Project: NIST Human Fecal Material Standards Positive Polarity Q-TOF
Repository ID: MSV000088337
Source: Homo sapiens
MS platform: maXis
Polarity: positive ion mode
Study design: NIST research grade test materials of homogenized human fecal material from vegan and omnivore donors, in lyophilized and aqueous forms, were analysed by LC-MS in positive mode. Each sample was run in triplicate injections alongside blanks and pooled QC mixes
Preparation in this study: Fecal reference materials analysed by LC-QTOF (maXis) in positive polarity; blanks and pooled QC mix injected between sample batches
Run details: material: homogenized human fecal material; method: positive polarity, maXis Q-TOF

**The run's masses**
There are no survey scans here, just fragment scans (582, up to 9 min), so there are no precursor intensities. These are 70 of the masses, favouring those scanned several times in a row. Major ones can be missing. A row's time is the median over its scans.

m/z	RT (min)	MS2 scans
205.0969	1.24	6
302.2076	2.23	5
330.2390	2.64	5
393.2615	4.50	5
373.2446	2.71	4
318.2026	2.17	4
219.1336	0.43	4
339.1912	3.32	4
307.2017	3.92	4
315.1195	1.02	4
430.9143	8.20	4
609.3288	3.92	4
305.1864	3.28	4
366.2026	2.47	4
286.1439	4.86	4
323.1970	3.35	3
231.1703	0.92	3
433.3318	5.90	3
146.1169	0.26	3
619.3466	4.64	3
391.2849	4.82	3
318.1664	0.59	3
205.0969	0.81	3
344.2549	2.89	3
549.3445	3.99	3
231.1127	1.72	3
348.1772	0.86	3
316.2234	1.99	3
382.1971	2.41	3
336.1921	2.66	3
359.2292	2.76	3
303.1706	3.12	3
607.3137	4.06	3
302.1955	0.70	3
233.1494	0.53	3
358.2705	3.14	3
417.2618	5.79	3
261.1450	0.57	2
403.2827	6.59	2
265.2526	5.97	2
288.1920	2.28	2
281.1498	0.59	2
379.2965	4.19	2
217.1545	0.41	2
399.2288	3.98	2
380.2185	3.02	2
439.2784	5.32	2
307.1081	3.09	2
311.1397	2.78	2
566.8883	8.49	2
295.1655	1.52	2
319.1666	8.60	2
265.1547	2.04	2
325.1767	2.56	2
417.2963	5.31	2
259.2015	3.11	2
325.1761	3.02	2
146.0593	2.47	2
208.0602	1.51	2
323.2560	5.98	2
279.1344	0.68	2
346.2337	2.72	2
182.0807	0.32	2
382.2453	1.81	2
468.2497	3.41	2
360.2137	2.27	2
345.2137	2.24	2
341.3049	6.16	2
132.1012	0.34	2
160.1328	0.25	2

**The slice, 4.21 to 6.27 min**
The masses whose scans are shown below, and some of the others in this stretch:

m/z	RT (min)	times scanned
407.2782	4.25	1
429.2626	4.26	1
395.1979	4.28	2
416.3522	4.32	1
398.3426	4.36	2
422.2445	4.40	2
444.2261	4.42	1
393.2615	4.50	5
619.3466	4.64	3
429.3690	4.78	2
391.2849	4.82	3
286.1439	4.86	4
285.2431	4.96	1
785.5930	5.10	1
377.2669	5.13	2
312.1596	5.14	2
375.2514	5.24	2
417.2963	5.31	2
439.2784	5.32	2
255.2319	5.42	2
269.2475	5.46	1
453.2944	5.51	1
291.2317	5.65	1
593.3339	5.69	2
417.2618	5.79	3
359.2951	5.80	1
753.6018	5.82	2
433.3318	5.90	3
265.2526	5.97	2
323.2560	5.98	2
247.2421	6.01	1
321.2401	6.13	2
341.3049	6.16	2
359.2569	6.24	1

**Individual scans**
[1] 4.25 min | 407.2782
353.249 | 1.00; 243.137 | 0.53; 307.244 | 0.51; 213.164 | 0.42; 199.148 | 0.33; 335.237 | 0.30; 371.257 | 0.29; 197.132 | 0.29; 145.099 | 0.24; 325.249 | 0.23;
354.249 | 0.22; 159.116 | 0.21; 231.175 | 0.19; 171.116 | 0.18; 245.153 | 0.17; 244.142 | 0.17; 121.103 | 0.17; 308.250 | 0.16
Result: [M+H]+ of C24H38O5, probably 3-alpha-7-beta-12-keto, CC(CCC(=O)O)C1CCC2C3C(O)CC4CC(O)CCC4(C)C3CC(=O)C12C. Likely class: Steroids and steroid derivatives.
Ranked candidates for C24H38O5 [M+H]+:
- 3-alpha-7-beta-12-keto, CC(CCC(=O)O)C1CCC2C3C(O)CC4CC(O)CCC4(C)C3CC(=O)C12C (72%)
- something else (28%)
Fragment ions:
- m/z 159.116 C12H15+
- m/z 171.116 C13H15+
- m/z 197.132 C15H17+
- m/z 199.148 C15H19+
- m/z 213.164 C16H21+ (C8H18O5 lost)
- m/z 245.153 C16H21O2+ (C8H18O3 lost)
- m/z 335.237 C24H31O+
- m/z 353.249 C24H33O2+ (3 H2O lost)
- m/z 371.257 C24H35O3+ (2 H2O lost)

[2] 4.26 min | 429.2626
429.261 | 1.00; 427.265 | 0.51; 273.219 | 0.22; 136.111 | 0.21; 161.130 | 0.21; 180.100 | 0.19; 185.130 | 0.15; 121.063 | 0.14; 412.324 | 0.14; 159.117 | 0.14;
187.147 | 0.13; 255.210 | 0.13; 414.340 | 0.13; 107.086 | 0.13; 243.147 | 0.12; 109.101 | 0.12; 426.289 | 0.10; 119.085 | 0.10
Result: Elutes with scan 1, and the two masses fit one molecule, C24H38O5, as [M+H]+ there and [M+Na]+ here. The ion is then C24H38NaO5+.

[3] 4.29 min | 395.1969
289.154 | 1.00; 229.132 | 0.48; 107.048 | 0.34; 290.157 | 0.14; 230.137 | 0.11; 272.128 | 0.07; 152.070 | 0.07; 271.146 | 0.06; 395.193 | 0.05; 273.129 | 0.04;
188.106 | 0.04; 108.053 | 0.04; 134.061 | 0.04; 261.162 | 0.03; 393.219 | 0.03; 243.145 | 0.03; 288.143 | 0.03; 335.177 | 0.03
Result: Likely formula C23H26N2O4 ([M+H]+, ion C23H27N2O4+).
Fragment ions:
- m/z 107.048 C7H7O+
- m/z 152.070 C8H10NO2+
- m/z 188.106 C12H14NO+
- m/z 229.132 C14H17N2O+ (C9H10O3 lost)
- m/z 271.146 C21H19+ (C2H8N2O4 lost)
- m/z 272.128 C16H18NO3+ (C7H9NO lost)
- m/z 289.154 C16H21N2O3+ (C7H6O lost)
- m/z 395.193 precursor

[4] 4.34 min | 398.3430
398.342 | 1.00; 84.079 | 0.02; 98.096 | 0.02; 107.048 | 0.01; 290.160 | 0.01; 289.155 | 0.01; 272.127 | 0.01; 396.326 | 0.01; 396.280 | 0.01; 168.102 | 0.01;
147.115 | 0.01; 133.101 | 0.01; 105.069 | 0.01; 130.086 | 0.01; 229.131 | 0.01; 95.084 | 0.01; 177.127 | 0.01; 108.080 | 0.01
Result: Ion formula probably C27H44NO+. This scan alone may not settle the call.

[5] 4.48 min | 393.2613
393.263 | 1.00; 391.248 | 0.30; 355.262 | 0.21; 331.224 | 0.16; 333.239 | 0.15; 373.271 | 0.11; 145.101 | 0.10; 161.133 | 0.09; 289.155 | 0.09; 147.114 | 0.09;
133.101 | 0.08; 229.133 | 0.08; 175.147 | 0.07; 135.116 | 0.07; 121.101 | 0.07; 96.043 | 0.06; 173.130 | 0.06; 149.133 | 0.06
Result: Ion formula probably C23H37O5+.

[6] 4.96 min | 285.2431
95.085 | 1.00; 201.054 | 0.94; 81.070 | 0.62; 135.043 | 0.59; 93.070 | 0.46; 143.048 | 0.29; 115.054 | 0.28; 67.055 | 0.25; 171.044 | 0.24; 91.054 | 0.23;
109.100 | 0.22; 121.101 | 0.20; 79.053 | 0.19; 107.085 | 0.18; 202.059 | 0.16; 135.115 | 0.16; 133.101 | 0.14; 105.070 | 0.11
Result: Ion formula C17H33O3+; adduct and structure open.
Fragment ions:
- m/z 67.055 C5H7+
- m/z 79.053 C6H7+
- m/z 81.070 C6H9+
- m/z 91.054 C7H7+
- m/z 93.070 C7H9+
- m/z 95.085 C7H11+ (C10H22O3 lost)
- m/z 105.070 C8H9+
- m/z 107.085 C8H11+
- m/z 109.100 C8H13+ (C9H20O3 lost)
- m/z 121.101 C9H13+
- m/z 133.101 C10H13+

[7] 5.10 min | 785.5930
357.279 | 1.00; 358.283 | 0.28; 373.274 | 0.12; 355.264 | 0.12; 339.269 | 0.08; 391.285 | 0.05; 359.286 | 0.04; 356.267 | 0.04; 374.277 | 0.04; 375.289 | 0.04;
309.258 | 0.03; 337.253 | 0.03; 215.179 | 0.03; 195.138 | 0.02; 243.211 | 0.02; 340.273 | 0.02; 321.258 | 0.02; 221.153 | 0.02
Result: Ion formula C48H81O8+; adduct and structure open. Likely class: Steroids and steroid derivatives.
Fragment ions:
- m/z 339.269 C24H35O+
- m/z 355.264 C24H35O2+
- m/z 357.279 C24H37O2+
- m/z 373.274 C24H37O3+
- m/z 391.285 C24H39O4+

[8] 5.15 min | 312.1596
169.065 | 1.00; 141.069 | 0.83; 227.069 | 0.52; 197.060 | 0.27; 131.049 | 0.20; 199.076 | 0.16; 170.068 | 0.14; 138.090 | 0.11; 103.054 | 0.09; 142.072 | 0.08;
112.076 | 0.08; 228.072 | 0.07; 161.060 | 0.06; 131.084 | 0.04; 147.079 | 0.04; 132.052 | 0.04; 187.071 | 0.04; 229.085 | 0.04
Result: [M+H]+ of C19H21NO3, probably Piperettine, O=C(C=CC=CC=Cc1ccc2c(c1)OCO2)N1CCCCC1. Likely class: Benzodioxoles.
Ranked candidates for C19H21NO3 [M+H]+:
- Piperettine, O=C(C=CC=CC=Cc1ccc2c(c1)OCO2)N1CCCCC1 (71%)
- something else (29%)
Fragment ions:
- m/z 103.054 C8H7+
- m/z 112.076 C6H10NO+ from *C(=O)N1CCCCC1
- m/z 131.049 C9H7O+ (C10H15NO2 lost)
- m/z 131.084 C10H11+ (C9H11NO3 lost)
- m/z 138.090 C8H12NO+ from *C=CC(=O)N1CCCCC1
- m/z 141.069 C11H9+ (C8H13NO3 lost)
- m/z 161.060 C10H9O2+ (C9H13NO lost)
- m/z 169.065 C12H9O+ (C7H13NO2 lost)
- m/z 197.060 C13H9O2+ (C6H13NO lost)
- m/z 199.076 C13H11O2+ from *C=CC=CC=Cc1ccc2c(c1)OCO2
- m/z 227.069 C14H11O3+ from *C(=O)C=CC=CC=Cc1ccc2c(c1)OCO2

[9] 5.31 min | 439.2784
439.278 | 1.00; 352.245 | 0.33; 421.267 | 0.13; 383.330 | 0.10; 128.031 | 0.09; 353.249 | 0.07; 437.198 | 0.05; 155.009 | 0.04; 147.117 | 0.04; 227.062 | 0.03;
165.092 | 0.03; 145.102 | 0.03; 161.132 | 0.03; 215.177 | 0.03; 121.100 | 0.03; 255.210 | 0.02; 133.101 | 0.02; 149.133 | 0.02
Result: Likely formula C21H40N2O6 ([M+Na]+, ion C21H40N2NaO6+). Likely class: Carboxylic acids and derivatives.
Ranked candidates for C21H40N2O6 [M+Na]+:
- CCCCCCCCCCCCCC(O)CC(=O)NCC(=O)NC(CO)C(=O)O (in silico) (9%)
- CC(C)CCCCCCCCCCC(O)CC(=O)NCC(=O)NC(CO)C(=O)O (in silico) (5%)
- something else (86%)
Fragment ions:
- m/z 121.100 C9H13+
- m/z 128.031 C3H7NNaO3+
- m/z 133.101 C10H13+
- m/z 147.117 C11H15+
- m/z 149.133 C11H17+
- m/z 161.132 C12H17+
- m/z 227.062 C7H12N2NaO5+
- m/z 255.210 C19H27+
- m/z 421.267 C21H38N2NaO5+ (H2O lost)
- m/z 439.278 precursor

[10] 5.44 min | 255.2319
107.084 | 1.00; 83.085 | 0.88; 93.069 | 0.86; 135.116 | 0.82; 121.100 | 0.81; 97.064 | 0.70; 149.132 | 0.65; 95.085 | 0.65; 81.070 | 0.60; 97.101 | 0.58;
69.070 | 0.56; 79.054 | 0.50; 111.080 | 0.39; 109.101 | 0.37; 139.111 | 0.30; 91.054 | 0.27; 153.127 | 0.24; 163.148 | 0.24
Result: Ion formula C16H31O2+; adduct and structure open. Likely class: Fatty Acyls.
Fragment ions:
- m/z 69.070 C5H9+ (C11H22O2 lost)
- m/z 79.054 C6H7+
- m/z 81.070 C6H9+ (C10H22O2 lost)
- m/z 83.085 C6H11+ (C10H20O2 lost)
- m/z 91.054 C7H7+
- m/z 93.069 C7H9+
- m/z 95.085 C7H11+ (C9H20O2 lost)
- m/z 97.064 C6H9O+ (C10H22O lost)
- m/z 97.101 C7H13+ (C9H18O2 lost)
- m/z 107.084 C8H11+
- m/z 109.101 C8H13+ (C8H18O2 lost)
- m/z 111.080 C7H11O+ (C9H20O lost)
- m/z 121.100 C9H13+
- m/z 135.116 C10H15+
- m/z 139.111 C9H15O+ (C7H16O lost)
- m/z 153.127 C10H17O+ (C6H14O lost)

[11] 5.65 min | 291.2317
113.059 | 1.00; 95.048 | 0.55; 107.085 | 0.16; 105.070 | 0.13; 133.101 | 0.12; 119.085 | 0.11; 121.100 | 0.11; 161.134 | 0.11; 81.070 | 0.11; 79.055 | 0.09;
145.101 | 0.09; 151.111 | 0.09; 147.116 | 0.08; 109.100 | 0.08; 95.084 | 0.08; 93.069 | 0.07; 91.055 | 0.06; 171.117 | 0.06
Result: Ion formula C19H31O2+; adduct and structure open.
Fragment ions:
- m/z 79.055 C6H7+
- m/z 81.070 C6H9+
- m/z 93.069 C7H9+ (C12H22O2 lost)
- m/z 95.048 C6H7O+ (C13H24O lost)
- m/z 95.084 C7H11+ (C12H20O2 lost)
- m/z 105.070 C8H9+ (C11H22O2 lost)
- m/z 107.085 C8H11+ (C11H20O2 lost)
- m/z 109.100 C8H13+ (C11H18O2 lost)
- m/z 113.059 C6H9O2+ (C13H22 lost)
- m/z 119.085 C9H11+ (C10H20O2 lost)
- m/z 121.100 C9H13+ (C10H18O2 lost)
- m/z 133.101 C10H13+ (C9H18O2 lost)
- m/z 145.101 C11H13+ (C8H18O2 lost)
- m/z 147.116 C11H15+ (C8H16O2 lost)
- m/z 151.111 C10H15O+ (C9H16O lost)

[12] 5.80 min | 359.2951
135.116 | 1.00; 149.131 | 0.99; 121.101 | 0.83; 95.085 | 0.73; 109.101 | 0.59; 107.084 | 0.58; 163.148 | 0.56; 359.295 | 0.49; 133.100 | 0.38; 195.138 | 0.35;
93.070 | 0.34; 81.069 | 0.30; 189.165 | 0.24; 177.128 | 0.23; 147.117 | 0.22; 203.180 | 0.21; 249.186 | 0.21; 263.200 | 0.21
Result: Ion formula C24H39O2+; adduct and structure open. Likely class: Steroids and steroid derivatives.
Fragment ions:
- m/z 81.069 C6H9+
- m/z 93.070 C7H9+
- m/z 95.085 C7H11+
- m/z 107.084 C8H11+
- m/z 109.101 C8H13+
- m/z 121.101 C9H13+
- m/z 133.100 C10H13+
- m/z 135.116 C10H15+
- m/z 147.117 C11H15+
- m/z 149.131 C11H17+
- m/z 163.148 C12H19+ (C12H20O2 lost)
- m/z 177.128 C12H17O+ (C12H22O lost)
- m/z 195.138 C12H19O2+ (C12H20 lost)
- m/z 263.200 C17H27O2+ (C7H12 lost)
- m/z 359.295 precursor

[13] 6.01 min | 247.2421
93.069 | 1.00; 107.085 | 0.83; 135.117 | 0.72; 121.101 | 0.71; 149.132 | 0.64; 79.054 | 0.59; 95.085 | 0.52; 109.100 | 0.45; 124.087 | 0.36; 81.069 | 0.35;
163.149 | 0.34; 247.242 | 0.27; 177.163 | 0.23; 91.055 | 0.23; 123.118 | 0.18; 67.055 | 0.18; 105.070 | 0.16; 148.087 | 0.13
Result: Ion formula C18H31+; adduct and structure open.
Fragment ions:
- m/z 67.055 C5H7+ (C13H24 lost)
- m/z 79.054 C6H7+ (C12H24 lost)
- m/z 81.069 C6H9+ (C12H22 lost)
- m/z 91.055 C7H7+ (C11H24 lost)
- m/z 93.069 C7H9+ (C11H22 lost)
- m/z 95.085 C7H11+ (C11H20 lost)
- m/z 105.070 C8H9+ (C10H22 lost)
- m/z 107.085 C8H11+ (C10H20 lost)
- m/z 109.100 C8H13+ (C10H18 lost)
- m/z 121.101 C9H13+ (C9H18 lost)
- m/z 135.117 C10H15+ (C8H16 lost)
- m/z 149.132 C11H17+ (C7H14 lost)
- m/z 177.163 C13H21+ (C5H10 lost)
- m/z 247.242 precursor

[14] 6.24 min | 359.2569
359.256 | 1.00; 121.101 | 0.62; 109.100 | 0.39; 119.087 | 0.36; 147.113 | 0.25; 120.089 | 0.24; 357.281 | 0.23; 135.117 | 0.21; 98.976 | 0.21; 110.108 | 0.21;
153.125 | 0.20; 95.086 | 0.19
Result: Ion formula C21H36NaO3+; adduct and structure open. Another ion of the same compound would help confirm this.
Fragment ions:
- m/z 95.086 C7H11+
- m/z 109.100 C8H13+
- m/z 121.101 C9H13+
- m/z 135.117 C10H15+
- m/z 153.125 C8H18NaO+
- m/z 359.256 precursor

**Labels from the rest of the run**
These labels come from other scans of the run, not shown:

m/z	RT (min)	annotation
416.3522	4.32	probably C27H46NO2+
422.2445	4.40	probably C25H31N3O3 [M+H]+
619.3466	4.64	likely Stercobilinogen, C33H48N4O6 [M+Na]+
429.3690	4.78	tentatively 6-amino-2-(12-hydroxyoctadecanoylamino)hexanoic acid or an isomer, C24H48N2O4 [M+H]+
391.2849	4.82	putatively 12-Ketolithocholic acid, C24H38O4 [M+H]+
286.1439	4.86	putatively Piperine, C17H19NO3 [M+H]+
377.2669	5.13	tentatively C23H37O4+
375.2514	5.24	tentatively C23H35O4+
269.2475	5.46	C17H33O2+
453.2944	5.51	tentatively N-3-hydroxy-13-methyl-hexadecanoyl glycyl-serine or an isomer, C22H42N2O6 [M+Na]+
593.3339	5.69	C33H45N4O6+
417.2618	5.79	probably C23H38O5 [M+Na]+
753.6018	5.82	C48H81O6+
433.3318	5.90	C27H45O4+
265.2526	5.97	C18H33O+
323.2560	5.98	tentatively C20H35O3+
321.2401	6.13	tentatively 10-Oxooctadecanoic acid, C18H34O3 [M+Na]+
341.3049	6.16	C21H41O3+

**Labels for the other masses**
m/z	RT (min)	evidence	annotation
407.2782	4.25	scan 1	likely 3-alpha-7-beta-12-keto, C24H38O5 [M+H]+
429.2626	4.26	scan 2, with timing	probably [M+Na]+ of the molecule that gives 407.2782 (likely 3-alpha-7-beta-12-keto)
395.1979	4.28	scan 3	probably C23H26N2O4 [M+H]+
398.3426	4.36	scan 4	tentatively C27H44NO+
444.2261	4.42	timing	probably [M+Na]+ of the molecule that gives 422.2445 (C25H31N3O3)
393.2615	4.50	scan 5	tentatively C23H37O5+
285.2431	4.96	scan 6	C17H33O3+
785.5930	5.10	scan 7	C48H81O8+
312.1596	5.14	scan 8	likely Piperettine, C19H21NO3 [M+H]+
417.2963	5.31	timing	probably [M+H]+ of the molecule that gives 439.2784 (C21H40N2O6)
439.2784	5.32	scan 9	probably C21H40N2O6 [M+Na]+
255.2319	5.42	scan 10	C16H31O2+
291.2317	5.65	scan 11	C19H31O2+
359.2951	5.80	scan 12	C24H39O2+
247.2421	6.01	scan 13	C18H31+
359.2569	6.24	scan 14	probably C21H36NaO3+

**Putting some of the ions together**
- At 4.25 min, 2 masses probably come from one molecule, likely 3-alpha-7-beta-12-keto (C24H38O5): 407.2782 [M+H]+ and 429.2626 [M+Na]+.
- At 4.40 min, 2 masses probably come from one molecule, C25H31N3O3: 422.2445 [M+H]+ and 444.2261 [M+Na]+.
- At 5.32 min, 2 masses probably come from one molecule, C21H40N2O6: 439.2784 [M+Na]+ and 417.2963 [M+H]+.